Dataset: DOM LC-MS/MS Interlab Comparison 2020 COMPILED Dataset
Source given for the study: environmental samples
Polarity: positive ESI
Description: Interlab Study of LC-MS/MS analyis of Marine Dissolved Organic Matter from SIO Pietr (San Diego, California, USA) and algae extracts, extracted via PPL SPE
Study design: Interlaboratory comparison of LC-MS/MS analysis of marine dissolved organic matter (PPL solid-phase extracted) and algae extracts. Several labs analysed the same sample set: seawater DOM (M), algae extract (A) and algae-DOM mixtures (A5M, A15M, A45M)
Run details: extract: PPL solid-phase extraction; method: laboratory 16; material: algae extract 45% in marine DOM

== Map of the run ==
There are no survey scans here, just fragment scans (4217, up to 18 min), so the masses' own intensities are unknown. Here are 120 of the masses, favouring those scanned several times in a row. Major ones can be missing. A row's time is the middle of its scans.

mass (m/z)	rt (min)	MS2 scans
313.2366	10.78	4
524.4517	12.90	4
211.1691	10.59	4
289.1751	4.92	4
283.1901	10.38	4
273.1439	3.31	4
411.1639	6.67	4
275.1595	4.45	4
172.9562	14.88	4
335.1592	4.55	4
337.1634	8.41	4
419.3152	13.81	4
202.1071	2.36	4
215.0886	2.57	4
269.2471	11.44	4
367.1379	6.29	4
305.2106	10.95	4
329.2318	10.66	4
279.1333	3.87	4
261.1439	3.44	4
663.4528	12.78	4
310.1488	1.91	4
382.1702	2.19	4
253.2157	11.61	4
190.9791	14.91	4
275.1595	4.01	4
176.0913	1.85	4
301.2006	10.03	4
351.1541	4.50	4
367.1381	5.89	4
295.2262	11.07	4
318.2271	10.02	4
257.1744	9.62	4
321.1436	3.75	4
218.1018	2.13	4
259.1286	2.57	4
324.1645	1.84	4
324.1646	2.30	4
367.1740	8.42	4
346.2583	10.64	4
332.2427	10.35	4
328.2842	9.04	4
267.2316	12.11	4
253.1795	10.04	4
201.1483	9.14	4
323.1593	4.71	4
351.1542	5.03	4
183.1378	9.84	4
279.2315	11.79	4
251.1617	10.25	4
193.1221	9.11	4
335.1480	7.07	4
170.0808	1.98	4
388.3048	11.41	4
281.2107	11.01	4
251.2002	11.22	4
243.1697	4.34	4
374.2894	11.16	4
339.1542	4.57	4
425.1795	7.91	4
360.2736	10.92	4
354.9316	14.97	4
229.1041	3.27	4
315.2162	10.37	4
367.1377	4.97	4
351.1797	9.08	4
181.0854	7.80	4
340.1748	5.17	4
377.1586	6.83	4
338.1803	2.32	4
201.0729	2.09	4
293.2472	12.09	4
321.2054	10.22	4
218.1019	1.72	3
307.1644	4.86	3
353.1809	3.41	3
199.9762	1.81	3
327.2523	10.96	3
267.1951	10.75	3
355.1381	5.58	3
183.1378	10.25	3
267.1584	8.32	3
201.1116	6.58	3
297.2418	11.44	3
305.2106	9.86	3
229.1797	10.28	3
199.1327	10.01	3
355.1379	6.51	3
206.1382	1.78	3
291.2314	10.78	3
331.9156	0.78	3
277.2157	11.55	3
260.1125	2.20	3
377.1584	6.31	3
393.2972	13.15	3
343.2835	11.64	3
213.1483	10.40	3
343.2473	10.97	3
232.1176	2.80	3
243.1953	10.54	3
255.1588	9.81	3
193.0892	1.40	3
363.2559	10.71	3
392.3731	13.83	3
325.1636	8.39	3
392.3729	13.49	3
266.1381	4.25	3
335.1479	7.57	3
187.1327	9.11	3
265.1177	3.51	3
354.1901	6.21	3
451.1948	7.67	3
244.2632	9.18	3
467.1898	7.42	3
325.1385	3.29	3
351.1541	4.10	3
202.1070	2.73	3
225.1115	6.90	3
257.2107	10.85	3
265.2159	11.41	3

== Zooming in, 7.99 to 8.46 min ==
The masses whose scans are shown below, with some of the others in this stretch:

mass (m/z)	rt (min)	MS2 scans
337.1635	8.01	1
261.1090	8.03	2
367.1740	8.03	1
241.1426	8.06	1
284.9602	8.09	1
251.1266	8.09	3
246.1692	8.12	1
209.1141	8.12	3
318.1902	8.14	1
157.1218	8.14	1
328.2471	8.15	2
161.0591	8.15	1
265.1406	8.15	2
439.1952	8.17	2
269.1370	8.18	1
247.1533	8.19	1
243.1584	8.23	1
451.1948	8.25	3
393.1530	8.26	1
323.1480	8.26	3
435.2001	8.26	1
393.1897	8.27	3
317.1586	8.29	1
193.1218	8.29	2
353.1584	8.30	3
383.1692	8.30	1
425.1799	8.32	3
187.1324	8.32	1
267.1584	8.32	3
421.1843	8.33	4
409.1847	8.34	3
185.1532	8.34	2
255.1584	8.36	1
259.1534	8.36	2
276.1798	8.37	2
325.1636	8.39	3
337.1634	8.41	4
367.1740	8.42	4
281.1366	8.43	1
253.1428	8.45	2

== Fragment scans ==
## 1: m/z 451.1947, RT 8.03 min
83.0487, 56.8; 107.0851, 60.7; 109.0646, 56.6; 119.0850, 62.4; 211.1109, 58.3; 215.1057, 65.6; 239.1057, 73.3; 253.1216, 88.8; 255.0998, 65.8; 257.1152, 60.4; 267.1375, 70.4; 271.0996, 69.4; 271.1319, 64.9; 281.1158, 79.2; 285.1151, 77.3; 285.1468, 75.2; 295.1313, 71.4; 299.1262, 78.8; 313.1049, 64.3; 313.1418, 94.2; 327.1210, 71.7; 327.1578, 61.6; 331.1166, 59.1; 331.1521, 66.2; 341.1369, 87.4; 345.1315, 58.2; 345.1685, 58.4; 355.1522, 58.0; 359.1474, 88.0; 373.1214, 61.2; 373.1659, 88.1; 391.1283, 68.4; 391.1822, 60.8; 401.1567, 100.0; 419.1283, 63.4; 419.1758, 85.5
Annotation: Ion formula C23H31O9+; adduct and structure open. Confidence 0.94.
Annotated peaks: m/z 83.0487 C5H7O+; m/z 107.0851 C8H11+; m/z 109.0646 C7H9O+; m/z 119.0850 C9H11+; m/z 211.1109 C15H15O+; m/z 215.1057 C14H15O2+; m/z 239.1057 C16H15O2+; m/z 253.1216 C17H17O2+; m/z 267.1375 C18H19O2+; m/z 271.1319 C17H19O3+; m/z 285.1468 C18H21O3+; m/z 299.1262 C18H19O4+; m/z 313.1418 C19H21O4+; m/z 327.1578 C20H23O4+; m/z 331.1166 C18H19O6+; m/z 331.1521 C19H23O5+; m/z 341.1369 C20H21O5+; m/z 345.1315 C19H21O6+; m/z 345.1685 C20H25O5+; m/z 355.1522 C21H23O5+; m/z 359.1474 C20H23O6+ loss of C3H8O3

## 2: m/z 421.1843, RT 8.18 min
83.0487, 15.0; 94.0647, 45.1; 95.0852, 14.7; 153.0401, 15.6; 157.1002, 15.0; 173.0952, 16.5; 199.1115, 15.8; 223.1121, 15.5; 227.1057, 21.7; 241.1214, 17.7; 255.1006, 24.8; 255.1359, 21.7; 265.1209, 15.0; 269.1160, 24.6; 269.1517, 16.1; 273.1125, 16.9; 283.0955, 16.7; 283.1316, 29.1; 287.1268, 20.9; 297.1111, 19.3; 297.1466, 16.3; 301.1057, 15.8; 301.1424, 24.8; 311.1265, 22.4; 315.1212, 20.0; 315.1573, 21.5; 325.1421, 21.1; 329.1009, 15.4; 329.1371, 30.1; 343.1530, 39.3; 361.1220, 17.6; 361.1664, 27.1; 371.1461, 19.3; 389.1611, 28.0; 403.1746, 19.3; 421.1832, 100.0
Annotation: Reads as calcium adduct ion (CaC16H33N2O8+). Confidence 0.58.

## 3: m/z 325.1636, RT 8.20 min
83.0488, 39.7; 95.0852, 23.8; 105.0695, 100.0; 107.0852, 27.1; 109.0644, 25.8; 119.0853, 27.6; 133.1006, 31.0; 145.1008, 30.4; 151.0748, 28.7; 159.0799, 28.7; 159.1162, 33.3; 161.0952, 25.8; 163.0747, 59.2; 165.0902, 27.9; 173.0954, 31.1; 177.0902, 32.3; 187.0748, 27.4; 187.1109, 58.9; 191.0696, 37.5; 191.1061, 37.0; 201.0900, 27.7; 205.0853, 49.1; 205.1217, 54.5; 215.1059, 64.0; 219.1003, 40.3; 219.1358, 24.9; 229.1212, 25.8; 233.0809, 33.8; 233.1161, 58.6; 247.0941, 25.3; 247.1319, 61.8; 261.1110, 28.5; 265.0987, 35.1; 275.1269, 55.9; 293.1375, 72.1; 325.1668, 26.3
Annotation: C17H25O6+; most likely C17H24O6 as [M+H]+. No structure assigned. Confidence 0.87.
Annotated peaks: m/z 83.0488 C5H7O+; m/z 95.0852 C7H11+; m/z 105.0695 C8H9+; m/z 107.0852 C8H11+; m/z 109.0644 C7H9O+; m/z 119.0853 C9H11+; m/z 133.1006 C10H13+; m/z 145.1008 C11H13+; m/z 151.0748 C9H11O2+; m/z 159.0799 C11H11O+; m/z 159.1162 C12H15+; m/z 161.0952 C11H13O+; m/z 163.0747 C10H11O2+; m/z 165.0902 C10H13O2+; m/z 173.0954 C12H13O+; m/z 177.0902 C11H13O2+; m/z 187.1109 C13H15O+; m/z 191.0696 C11H11O3+; m/z 191.1061 C12H15O2+; m/z 205.0853 C12H13O3+; m/z 205.1217 C13H17O2+; m/z 215.1059 C14H15O2+; m/z 219.1003 C13H15O3+; m/z 229.1212 C15H17O2+; m/z 233.1161 C14H17O3+ loss of C3H8O3; m/z 247.1319 C15H19O3+ loss of C2H6O3; m/z 261.1110 C15H17O4+; m/z 275.1269 C16H19O4+; m/z 293.1375 C16H21O5+ loss of CH4O; m/z 325.1668 C17H25O6+ (precursor)

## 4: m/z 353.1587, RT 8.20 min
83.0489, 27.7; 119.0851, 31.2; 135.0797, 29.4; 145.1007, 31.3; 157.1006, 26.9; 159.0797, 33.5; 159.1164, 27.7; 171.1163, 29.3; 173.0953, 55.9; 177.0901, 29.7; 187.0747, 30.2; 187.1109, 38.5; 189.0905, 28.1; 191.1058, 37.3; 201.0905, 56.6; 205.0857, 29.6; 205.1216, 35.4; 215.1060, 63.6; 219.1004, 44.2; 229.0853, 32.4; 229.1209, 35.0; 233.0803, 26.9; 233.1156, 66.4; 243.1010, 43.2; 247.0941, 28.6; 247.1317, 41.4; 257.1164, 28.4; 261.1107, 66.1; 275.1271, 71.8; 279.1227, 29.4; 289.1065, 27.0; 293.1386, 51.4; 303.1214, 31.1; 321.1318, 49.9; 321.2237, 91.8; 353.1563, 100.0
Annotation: Mass differences fit CH4O to 321.1318, C2H4O2 to 293.1386, C6H10O5 to 191.1058, C6H12O6 to 173.0953. Small ions: 171.1163 C13H15+, 159.1164 C12H15+, 157.1006 C12H13+, 145.1007 C11H13+, 135.0797 C9H11O+, 119.0851 C9H11+, 83.0489 C5H7O+.

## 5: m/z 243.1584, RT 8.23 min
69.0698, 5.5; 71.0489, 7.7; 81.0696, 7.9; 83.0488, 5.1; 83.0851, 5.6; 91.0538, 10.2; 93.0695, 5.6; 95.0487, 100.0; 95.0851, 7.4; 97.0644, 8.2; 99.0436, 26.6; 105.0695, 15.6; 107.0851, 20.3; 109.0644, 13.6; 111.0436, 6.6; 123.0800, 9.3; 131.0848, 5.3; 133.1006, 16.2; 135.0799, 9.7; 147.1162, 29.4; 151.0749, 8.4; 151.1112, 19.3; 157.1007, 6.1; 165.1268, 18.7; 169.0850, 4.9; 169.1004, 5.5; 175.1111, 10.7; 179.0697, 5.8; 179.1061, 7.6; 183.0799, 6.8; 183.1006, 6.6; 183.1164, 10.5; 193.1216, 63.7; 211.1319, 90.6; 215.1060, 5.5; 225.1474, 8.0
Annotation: Ion formula C13H23O4+; adduct and structure open. Confidence 1.00.
Annotated peaks: m/z 69.0698 C5H9+; m/z 71.0489 C4H7O+; m/z 81.0696 C6H9+; m/z 83.0488 C5H7O+; m/z 83.0851 C6H11+; m/z 91.0538 C7H7+; m/z 93.0695 C7H9+; m/z 95.0487 C6H7O+; m/z 95.0851 C7H11+; m/z 97.0644 C6H9O+; m/z 99.0436 C5H7O2+; m/z 105.0695 C8H9+; m/z 107.0851 C8H11+; m/z 109.0644 C7H9O+; m/z 111.0436 C6H7O2+; m/z 123.0800 C8H11O+; m/z 131.0848 C10H11+; m/z 133.1006 C10H13+; m/z 147.1162 C11H15+; m/z 151.1112 C10H15O+ loss of C3H8O3; m/z 157.1007 C12H13+; m/z 165.1268 C11H17O+ loss of C2H6O3; m/z 169.0850 C9H13O3+ loss of C4H10O; m/z 175.1111 C12H15O+; m/z 179.1061 C11H15O2+; m/z 183.1006 C10H15O3+ loss of C3H8O; m/z 193.1216 C12H17O2+; m/z 211.1319 C12H19O3+ loss of CH4O; m/z 225.1474 C13H21O3+ loss of H2O

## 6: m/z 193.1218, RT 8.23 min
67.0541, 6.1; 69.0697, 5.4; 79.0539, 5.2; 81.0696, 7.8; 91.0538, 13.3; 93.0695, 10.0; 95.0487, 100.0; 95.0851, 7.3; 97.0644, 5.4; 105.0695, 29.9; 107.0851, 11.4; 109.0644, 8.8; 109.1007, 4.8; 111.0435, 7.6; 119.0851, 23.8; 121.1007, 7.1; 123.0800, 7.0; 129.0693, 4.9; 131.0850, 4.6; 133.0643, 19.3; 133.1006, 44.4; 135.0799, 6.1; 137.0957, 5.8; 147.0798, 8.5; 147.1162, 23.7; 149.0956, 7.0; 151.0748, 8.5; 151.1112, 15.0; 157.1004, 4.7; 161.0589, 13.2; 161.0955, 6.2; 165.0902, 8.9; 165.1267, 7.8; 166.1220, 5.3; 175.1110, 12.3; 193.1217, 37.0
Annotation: Ion formula C12H17O2+; adduct and structure open. Confidence 1.00.
Annotated peaks: m/z 67.0541 C5H7+; m/z 69.0697 C5H9+; m/z 79.0539 C6H7+; m/z 81.0696 C6H9+; m/z 91.0538 C7H7+; m/z 93.0695 C7H9+; m/z 95.0487 C6H7O+ loss of C6H10O; m/z 95.0851 C7H11+ loss of C5H6O2; m/z 97.0644 C6H9O+ loss of C6H8O; m/z 105.0695 C8H9+ loss of C4H8O2; m/z 107.0851 C8H11+ loss of C4H6O2; m/z 109.0644 C7H9O+ loss of C5H8O; m/z 109.1007 C8H13+ loss of C4H4O2; m/z 111.0435 C6H7O2+ loss of C6H10; m/z 119.0851 C9H11+ loss of C3H6O2; m/z 121.1007 C9H13+ loss of C3H4O2; m/z 123.0800 C8H11O+ loss of C4H6O; m/z 129.0693 C10H9+; m/z 131.0850 C10H11+ loss of C2H6O2; m/z 133.0643 C9H9O+ loss of C3H8O; m/z 133.1006 C10H13+ loss of C2H4O2; m/z 135.0799 C9H11O+ loss of C3H6O; m/z 137.0957 C9H13O+ loss of C3H4O; m/z 147.0798 C10H11O+ loss of C2H6O; m/z 147.1162 C11H15+ loss of CH2O2; m/z 149.0956 C10H13O+ loss of C2H4O; m/z 151.0748 C9H11O2+ loss of C3H6; m/z 151.1112 C10H15O+ loss of C2H2O; m/z 157.1004 C12H13+ loss of 2 H2O; m/z 161.0955 C11H13O+ loss of CH4O; m/z 165.0902 C10H13O2+ loss of C2H4; m/z 165.1267 C11H17O+ loss of CO; m/z 175.1110 C12H15O+ loss of H2O; m/z 193.1217 C12H17O2+ (precursor)

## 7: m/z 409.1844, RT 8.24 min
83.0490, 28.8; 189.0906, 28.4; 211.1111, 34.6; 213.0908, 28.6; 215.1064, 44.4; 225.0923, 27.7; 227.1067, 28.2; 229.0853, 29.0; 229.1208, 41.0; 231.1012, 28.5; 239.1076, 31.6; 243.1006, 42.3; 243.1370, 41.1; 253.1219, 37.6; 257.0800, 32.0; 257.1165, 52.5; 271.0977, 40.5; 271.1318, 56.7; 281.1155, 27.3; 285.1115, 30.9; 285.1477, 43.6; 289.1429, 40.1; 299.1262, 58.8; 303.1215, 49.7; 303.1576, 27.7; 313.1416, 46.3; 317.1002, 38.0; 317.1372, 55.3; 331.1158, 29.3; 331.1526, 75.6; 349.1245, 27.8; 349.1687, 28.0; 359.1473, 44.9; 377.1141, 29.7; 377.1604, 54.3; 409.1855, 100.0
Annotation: C21H29O8+; most likely C21H28O8 as [M+H]+. No structure assigned. Confidence 0.94.
Annotated peaks: m/z 83.0490 C5H7O+; m/z 189.0906 C12H13O2+; m/z 211.1111 C15H15O+; m/z 213.0908 C14H13O2+; m/z 215.1064 C14H15O2+; m/z 227.1067 C15H15O2+; m/z 229.0853 C14H13O3+; m/z 229.1208 C15H17O2+; m/z 231.1012 C14H15O3+; m/z 243.1006 C15H15O3+; m/z 243.1370 C16H19O2+; m/z 257.1165 C16H17O3+; m/z 271.1318 C17H19O3+; m/z 281.1155 C18H17O3+; m/z 285.1477 C18H21O3+; m/z 289.1429 C17H21O4+; m/z 299.1262 C18H19O4+; m/z 303.1215 C17H19O5+; m/z 303.1576 C18H23O4+; m/z 313.1416 C19H21O4+; m/z 317.1372 C18H21O5+ loss of C3H8O3; m/z 331.1158 C18H19O6+; m/z 331.1526 C19H23O5+ loss of C2H6O3; m/z 359.1473 C20H23O6+; m/z 409.1855 C21H29O8+ (precursor)

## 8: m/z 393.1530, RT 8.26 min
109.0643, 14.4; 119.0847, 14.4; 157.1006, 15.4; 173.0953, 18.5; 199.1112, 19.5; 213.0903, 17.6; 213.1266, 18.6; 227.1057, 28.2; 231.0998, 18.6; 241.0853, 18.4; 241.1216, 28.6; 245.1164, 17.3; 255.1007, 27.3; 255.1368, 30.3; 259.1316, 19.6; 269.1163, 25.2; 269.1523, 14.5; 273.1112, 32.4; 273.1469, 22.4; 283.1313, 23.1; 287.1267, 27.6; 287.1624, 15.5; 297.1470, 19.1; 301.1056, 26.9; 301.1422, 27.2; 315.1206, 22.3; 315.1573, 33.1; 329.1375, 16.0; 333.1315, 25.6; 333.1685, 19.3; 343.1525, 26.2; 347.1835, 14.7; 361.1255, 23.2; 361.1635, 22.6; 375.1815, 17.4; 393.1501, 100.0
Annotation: Reads as calcium adduct ion (CaC14H29N2O8+). Confidence 0.67.

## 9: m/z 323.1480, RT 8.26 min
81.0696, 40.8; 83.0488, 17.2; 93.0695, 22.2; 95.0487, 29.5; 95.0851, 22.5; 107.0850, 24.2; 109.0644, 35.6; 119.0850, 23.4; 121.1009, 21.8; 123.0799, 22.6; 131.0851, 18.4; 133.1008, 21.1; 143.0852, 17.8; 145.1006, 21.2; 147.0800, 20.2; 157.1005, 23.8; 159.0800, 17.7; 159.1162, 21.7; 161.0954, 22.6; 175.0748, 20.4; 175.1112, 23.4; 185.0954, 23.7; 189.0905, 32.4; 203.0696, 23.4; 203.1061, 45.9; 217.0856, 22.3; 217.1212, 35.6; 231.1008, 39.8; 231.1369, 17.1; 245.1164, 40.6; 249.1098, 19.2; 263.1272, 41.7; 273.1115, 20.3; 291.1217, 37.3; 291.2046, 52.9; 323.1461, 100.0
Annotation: Tentative composition C15H24NaO6+. Confidence 0.64.
Annotated peaks: m/z 81.0696 C6H9+; m/z 83.0488 C5H7O+; m/z 93.0695 C7H9+; m/z 95.0487 C6H7O+; m/z 95.0851 C7H11+; m/z 107.0850 C8H11+; m/z 109.0644 C7H9O+; m/z 119.0850 C9H11+; m/z 121.1009 C9H13+; m/z 123.0799 C8H11O+; m/z 131.0851 C10H11+; m/z 133.1008 C10H13+; m/z 143.0852 C11H11+; m/z 145.1006 C11H13+; m/z 147.0800 C10H11O+; m/z 157.1005 C12H13+; m/z 159.0800 C11H11O+; m/z 159.1162 C12H15+; m/z 161.0954 C11H13O+; m/z 175.0748 C11H11O2+; m/z 175.1112 C12H15O+; m/z 185.0954 C13H13O+; m/z 189.0905 C12H13O2+; m/z 203.0696 C12H11O3+; m/z 203.1061 C13H15O2+; m/z 217.0856 C13H13O3+; m/z 217.1212 C14H17O2+; m/z 231.1008 C14H15O3+; m/z 231.1369 C15H19O2+; m/z 245.1164 C15H17O3+; m/z 249.1098 C12H18NaO4+ loss of C3H6O2; m/z 263.1272 C15H19O4+; m/z 323.1461 C15H24NaO6+ (precursor)

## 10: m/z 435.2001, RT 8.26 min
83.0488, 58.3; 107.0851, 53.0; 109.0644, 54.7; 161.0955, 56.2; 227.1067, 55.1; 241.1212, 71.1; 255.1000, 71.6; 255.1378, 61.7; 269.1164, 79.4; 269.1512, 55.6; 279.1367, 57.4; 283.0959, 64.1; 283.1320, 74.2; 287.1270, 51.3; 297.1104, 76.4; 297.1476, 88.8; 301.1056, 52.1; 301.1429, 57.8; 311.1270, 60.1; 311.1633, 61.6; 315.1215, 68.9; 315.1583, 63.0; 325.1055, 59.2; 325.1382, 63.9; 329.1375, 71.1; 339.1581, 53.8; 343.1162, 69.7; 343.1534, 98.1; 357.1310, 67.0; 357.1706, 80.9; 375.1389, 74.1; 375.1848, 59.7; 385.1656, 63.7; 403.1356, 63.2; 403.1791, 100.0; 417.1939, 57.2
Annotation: C23H31O8+; most likely C23H30O8 as [M+H]+. No structure assigned. Confidence 0.82.
Annotated peaks: m/z 83.0488 C5H7O+; m/z 107.0851 C8H11+; m/z 109.0644 C7H9O+; m/z 161.0955 C11H13O+; m/z 227.1067 C15H15O2+; m/z 241.1212 C16H17O2+; m/z 255.1000 C16H15O3+; m/z 255.1378 C17H19O2+; m/z 269.1164 C17H17O3+; m/z 283.1320 C18H19O3+; m/z 287.1270 C17H19O4+; m/z 297.1476 C19H21O3+; m/z 301.1056 C17H17O5+; m/z 301.1429 C18H21O4+; m/z 311.1633 C20H23O3+; m/z 315.1215 C18H19O5+; m/z 315.1583 C19H23O4+; m/z 329.1375 C19H21O5+; m/z 339.1581 C21H23O4+; m/z 343.1534 C20H23O5+ loss of C3H8O3

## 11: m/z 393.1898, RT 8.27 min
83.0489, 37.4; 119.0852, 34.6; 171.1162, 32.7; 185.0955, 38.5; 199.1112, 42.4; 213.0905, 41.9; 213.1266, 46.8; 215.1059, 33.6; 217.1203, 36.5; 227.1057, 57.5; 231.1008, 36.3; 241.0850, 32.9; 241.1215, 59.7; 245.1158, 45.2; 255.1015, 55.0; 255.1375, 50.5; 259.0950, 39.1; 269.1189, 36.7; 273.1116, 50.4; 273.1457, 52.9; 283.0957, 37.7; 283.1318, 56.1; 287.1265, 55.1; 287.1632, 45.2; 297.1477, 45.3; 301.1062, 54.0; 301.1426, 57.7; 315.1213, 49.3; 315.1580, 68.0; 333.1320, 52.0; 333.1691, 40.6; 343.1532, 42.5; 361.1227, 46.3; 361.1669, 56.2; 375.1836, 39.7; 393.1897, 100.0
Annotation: C21H29O7+; most likely C21H28O7 as [M+H]+. No structure assigned. Confidence 0.87.
Annotated peaks: m/z 83.0489 C5H7O+; m/z 119.0852 C9H11+; m/z 171.1162 C13H15+; m/z 185.0955 C13H13O+; m/z 199.1112 C14H15O+; m/z 213.0905 C14H13O2+; m/z 213.1266 C15H17O+; m/z 215.1059 C14H15O2+; m/z 227.1057 C15H15O2+; m/z 231.1008 C14H15O3+; m/z 241.1215 C16H17O2+; m/z 245.1158 C15H17O3+; m/z 255.1375 C17H19O2+; m/z 259.0950 C15H15O4+; m/z 273.1116 C16H17O4+; m/z 283.1318 C18H19O3+; m/z 287.1265 C17H19O4+; m/z 287.1632 C18H23O3+; m/z 297.1477 C19H21O3+; m/z 301.1426 C18H21O4+ loss of C3H8O3; m/z 315.1213 C18H19O5+; m/z 315.1580 C19H23O4+ loss of C2H6O3; m/z 333.1320 C18H21O6+ loss of C3H8O; m/z 333.1691 C19H25O5+ loss of C2H4O2; m/z 343.1532 C20H23O5+; m/z 393.1897 C21H29O7+ (precursor)

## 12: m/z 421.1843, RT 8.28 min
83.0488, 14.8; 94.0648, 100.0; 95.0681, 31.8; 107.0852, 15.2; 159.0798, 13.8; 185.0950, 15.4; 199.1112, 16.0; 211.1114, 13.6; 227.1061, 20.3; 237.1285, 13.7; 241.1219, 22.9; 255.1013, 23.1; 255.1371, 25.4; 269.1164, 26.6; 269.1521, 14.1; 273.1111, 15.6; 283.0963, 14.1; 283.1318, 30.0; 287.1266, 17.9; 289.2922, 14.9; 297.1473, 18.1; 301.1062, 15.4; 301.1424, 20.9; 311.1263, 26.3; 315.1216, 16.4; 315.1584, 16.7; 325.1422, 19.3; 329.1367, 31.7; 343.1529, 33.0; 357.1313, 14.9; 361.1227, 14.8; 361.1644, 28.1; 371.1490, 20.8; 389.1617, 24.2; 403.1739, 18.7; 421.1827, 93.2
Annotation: Reads as calcium adduct ion (CaC16H33N2O8+). Confidence 0.58.

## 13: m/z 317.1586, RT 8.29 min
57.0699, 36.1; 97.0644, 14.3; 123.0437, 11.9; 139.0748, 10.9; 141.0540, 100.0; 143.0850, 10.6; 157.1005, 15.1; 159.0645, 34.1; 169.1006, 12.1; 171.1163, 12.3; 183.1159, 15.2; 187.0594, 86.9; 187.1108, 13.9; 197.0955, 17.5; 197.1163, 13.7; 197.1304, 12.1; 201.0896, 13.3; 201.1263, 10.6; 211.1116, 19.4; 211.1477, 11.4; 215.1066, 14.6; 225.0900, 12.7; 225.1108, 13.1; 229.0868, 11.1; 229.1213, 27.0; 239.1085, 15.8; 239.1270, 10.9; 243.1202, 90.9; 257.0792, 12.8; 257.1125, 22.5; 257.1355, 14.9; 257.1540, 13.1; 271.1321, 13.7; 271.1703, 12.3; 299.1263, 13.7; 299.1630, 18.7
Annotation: Tentative composition C15H25O7+. A better scan would help confirm this. Confidence 0.89.
Annotated peaks: m/z 57.0699 C4H9+; m/z 97.0644 C6H9O+; m/z 123.0437 C7H7O2+; m/z 139.0748 C8H11O2+; m/z 141.0540 C7H9O3+; m/z 143.0850 C11H11+; m/z 157.1005 C12H13+; m/z 159.0645 C7H11O4+; m/z 169.1006 C13H13+; m/z 171.1163 C13H15+; m/z 183.1159 C14H15+; m/z 187.0594 C8H11O5+; m/z 187.1108 C13H15O+; m/z 197.0955 C14H13O+; m/z 197.1163 C11H17O3+; m/z 201.0896 C13H13O2+; m/z 201.1263 C14H17O+; m/z 215.1066 C14H15O2+; m/z 225.1108 C12H17O4+ loss of C3H8O3; m/z 239.1270 C13H19O4+ loss of C2H6O3

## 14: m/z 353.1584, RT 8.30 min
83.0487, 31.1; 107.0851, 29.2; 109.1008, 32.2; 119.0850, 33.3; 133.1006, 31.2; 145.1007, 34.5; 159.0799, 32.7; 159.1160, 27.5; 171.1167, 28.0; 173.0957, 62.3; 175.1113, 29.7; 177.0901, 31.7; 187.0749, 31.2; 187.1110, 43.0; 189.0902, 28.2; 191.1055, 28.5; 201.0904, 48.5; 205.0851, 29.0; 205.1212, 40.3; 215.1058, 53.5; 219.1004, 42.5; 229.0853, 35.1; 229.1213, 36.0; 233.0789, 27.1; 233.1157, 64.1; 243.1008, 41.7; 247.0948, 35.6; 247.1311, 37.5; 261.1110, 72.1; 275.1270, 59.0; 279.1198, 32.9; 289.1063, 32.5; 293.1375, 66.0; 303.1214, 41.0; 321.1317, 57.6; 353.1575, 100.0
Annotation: C18H25O7+; most likely C18H24O7 as [M+H]+. No structure assigned. Confidence 0.75.
Annotated peaks: m/z 83.0487 C5H7O+; m/z 107.0851 C8H11+; m/z 109.1008 C8H13+; m/z 119.0850 C9H11+; m/z 133.1006 C10H13+; m/z 145.1007 C11H13+; m/z 159.0799 C11H11O+; m/z 159.1160 C12H15+; m/z 171.1167 C13H15+; m/z 173.0957 C12H13O+; m/z 175.1113 C12H15O+; m/z 177.0901 C11H13O2+; m/z 187.0749 C12H11O2+; m/z 187.1110 C13H15O+; m/z 189.0902 C12H13O2+; m/z 191.1055 C12H15O2+; m/z 201.0904 C13H13O2+; m/z 205.0851 C12H13O3+; m/z 205.1212 C13H17O2+; m/z 215.1058 C14H15O2+; m/z 219.1004 C13H15O3+; m/z 229.1213 C15H17O2+; m/z 233.1157 C14H17O3+; m/z 243.1008 C15H15O3+; m/z 261.1110 C15H17O4+ loss of C3H8O3; m/z 275.1270 C16H19O4+ loss of C2H6O3; m/z 289.1063 C16H17O5+; m/z 293.1375 C16H21O5+ loss of C2H4O2; m/z 303.1214 C17H19O5+; m/z 321.1317 C17H21O6+ loss of CH4O; m/z 353.1575 C18H25O7+ (precursor)

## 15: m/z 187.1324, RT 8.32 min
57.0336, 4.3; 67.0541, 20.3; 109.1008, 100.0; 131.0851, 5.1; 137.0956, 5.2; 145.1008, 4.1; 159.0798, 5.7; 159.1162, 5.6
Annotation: C10H19O3+; most likely C10H18O3 as [M+H]+. No structure assigned. Confidence 0.89.
Annotated peaks: m/z 57.0336 C3H5O+; m/z 67.0541 C5H7+; m/z 109.1008 C8H13+ loss of C2H6O3; m/z 137.0956 C9H13O+

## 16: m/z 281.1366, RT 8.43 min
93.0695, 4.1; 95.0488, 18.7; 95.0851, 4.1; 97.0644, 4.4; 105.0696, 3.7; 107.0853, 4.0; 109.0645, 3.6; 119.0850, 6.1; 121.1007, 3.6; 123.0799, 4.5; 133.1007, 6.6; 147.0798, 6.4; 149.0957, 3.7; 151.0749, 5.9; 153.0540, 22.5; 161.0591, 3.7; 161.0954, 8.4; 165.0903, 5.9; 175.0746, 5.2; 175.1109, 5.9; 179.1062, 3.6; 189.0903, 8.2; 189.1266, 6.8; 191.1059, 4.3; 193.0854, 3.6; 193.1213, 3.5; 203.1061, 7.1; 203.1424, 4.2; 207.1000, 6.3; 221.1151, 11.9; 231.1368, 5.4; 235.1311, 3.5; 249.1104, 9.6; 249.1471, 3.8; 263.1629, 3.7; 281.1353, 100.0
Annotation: Tentative composition C13H22NaO5+. Another ion of the same compound would help confirm this. Confidence 0.75.
Annotated peaks: m/z 93.0695 C7H9+; m/z 95.0488 C6H7O+; m/z 95.0851 C7H11+; m/z 97.0644 C6H9O+; m/z 105.0696 C8H9+; m/z 107.0853 C8H11+; m/z 109.0645 C7H9O+; m/z 119.0850 C9H11+; m/z 121.1007 C9H13+; m/z 123.0799 C8H11O+; m/z 133.1007 C10H13+; m/z 147.0798 C10H11O+; m/z 149.0957 C10H13O+; m/z 151.0749 C9H11O2+; m/z 153.0540 C8H9O3+; m/z 161.0591 C10H9O2+; m/z 161.0954 C11H13O+; m/z 165.0903 C10H13O2+; m/z 175.0746 C11H11O2+; m/z 175.1109 C12H15O+; m/z 179.1062 C11H15O2+; m/z 189.0903 C12H13O2+; m/z 189.1266 C13H17O+; m/z 191.1059 C12H15O2+; m/z 193.0854 C11H13O3+; m/z 193.1213 C12H17O2+; m/z 203.1061 C13H15O2+; m/z 221.1151 C11H18NaO3+ loss of C2H4O2; m/z 281.1353 C13H22NaO5+ (precursor)

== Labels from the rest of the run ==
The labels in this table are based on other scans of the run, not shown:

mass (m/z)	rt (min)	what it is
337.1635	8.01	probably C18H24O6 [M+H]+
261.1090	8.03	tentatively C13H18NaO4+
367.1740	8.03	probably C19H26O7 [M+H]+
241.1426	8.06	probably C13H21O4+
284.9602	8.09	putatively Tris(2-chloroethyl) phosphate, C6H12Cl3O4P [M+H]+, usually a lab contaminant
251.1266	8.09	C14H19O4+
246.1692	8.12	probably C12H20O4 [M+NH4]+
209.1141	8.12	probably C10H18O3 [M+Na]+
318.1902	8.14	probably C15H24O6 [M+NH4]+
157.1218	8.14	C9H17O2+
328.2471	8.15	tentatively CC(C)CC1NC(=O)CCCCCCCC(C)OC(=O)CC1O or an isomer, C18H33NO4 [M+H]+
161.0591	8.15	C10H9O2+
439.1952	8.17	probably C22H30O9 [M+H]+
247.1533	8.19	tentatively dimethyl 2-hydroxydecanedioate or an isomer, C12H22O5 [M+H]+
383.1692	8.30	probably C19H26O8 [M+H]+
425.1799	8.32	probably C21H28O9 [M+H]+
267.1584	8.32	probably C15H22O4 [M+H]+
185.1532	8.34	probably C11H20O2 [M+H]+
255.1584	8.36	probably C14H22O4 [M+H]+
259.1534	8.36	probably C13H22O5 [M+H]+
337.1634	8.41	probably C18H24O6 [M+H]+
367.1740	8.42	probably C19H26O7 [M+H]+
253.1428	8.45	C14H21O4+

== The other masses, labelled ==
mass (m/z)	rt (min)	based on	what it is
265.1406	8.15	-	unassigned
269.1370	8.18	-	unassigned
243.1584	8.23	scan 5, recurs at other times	C13H23O4+ (perhaps background, or a peak's tail)
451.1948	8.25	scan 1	C23H31O9+
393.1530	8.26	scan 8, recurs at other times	probably a calcium adduct ion (perhaps background, or a peak's tail)
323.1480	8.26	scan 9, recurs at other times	tentatively C15H24NaO6+ (perhaps background, or a peak's tail)
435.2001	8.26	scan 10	probably C23H30O8 [M+H]+
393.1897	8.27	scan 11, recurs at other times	probably C21H28O7 [M+H]+ (perhaps background, or a peak's tail)
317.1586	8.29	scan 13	tentatively C15H25O7+
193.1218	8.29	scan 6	C12H17O2+
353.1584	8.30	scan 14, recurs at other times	probably C18H24O7 [M+H]+ (perhaps background, or a peak's tail)
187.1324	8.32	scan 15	probably C10H18O3 [M+H]+
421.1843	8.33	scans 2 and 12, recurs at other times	probably a calcium adduct ion (perhaps background, or a peak's tail)
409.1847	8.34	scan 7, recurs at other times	probably C21H28O8 [M+H]+ (perhaps background, or a peak's tail)
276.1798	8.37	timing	probably [M+NH4]+ of the molecule that gives 259.1534 (C13H22O5)
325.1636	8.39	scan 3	probably C17H24O6 [M+H]+
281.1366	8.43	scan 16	tentatively C13H22NaO5+

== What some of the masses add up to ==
- At 8.36 min, 2 masses probably come from one molecule, C13H22O5: 259.1534 [M+H]+ and 276.1798 [M+NH4]+.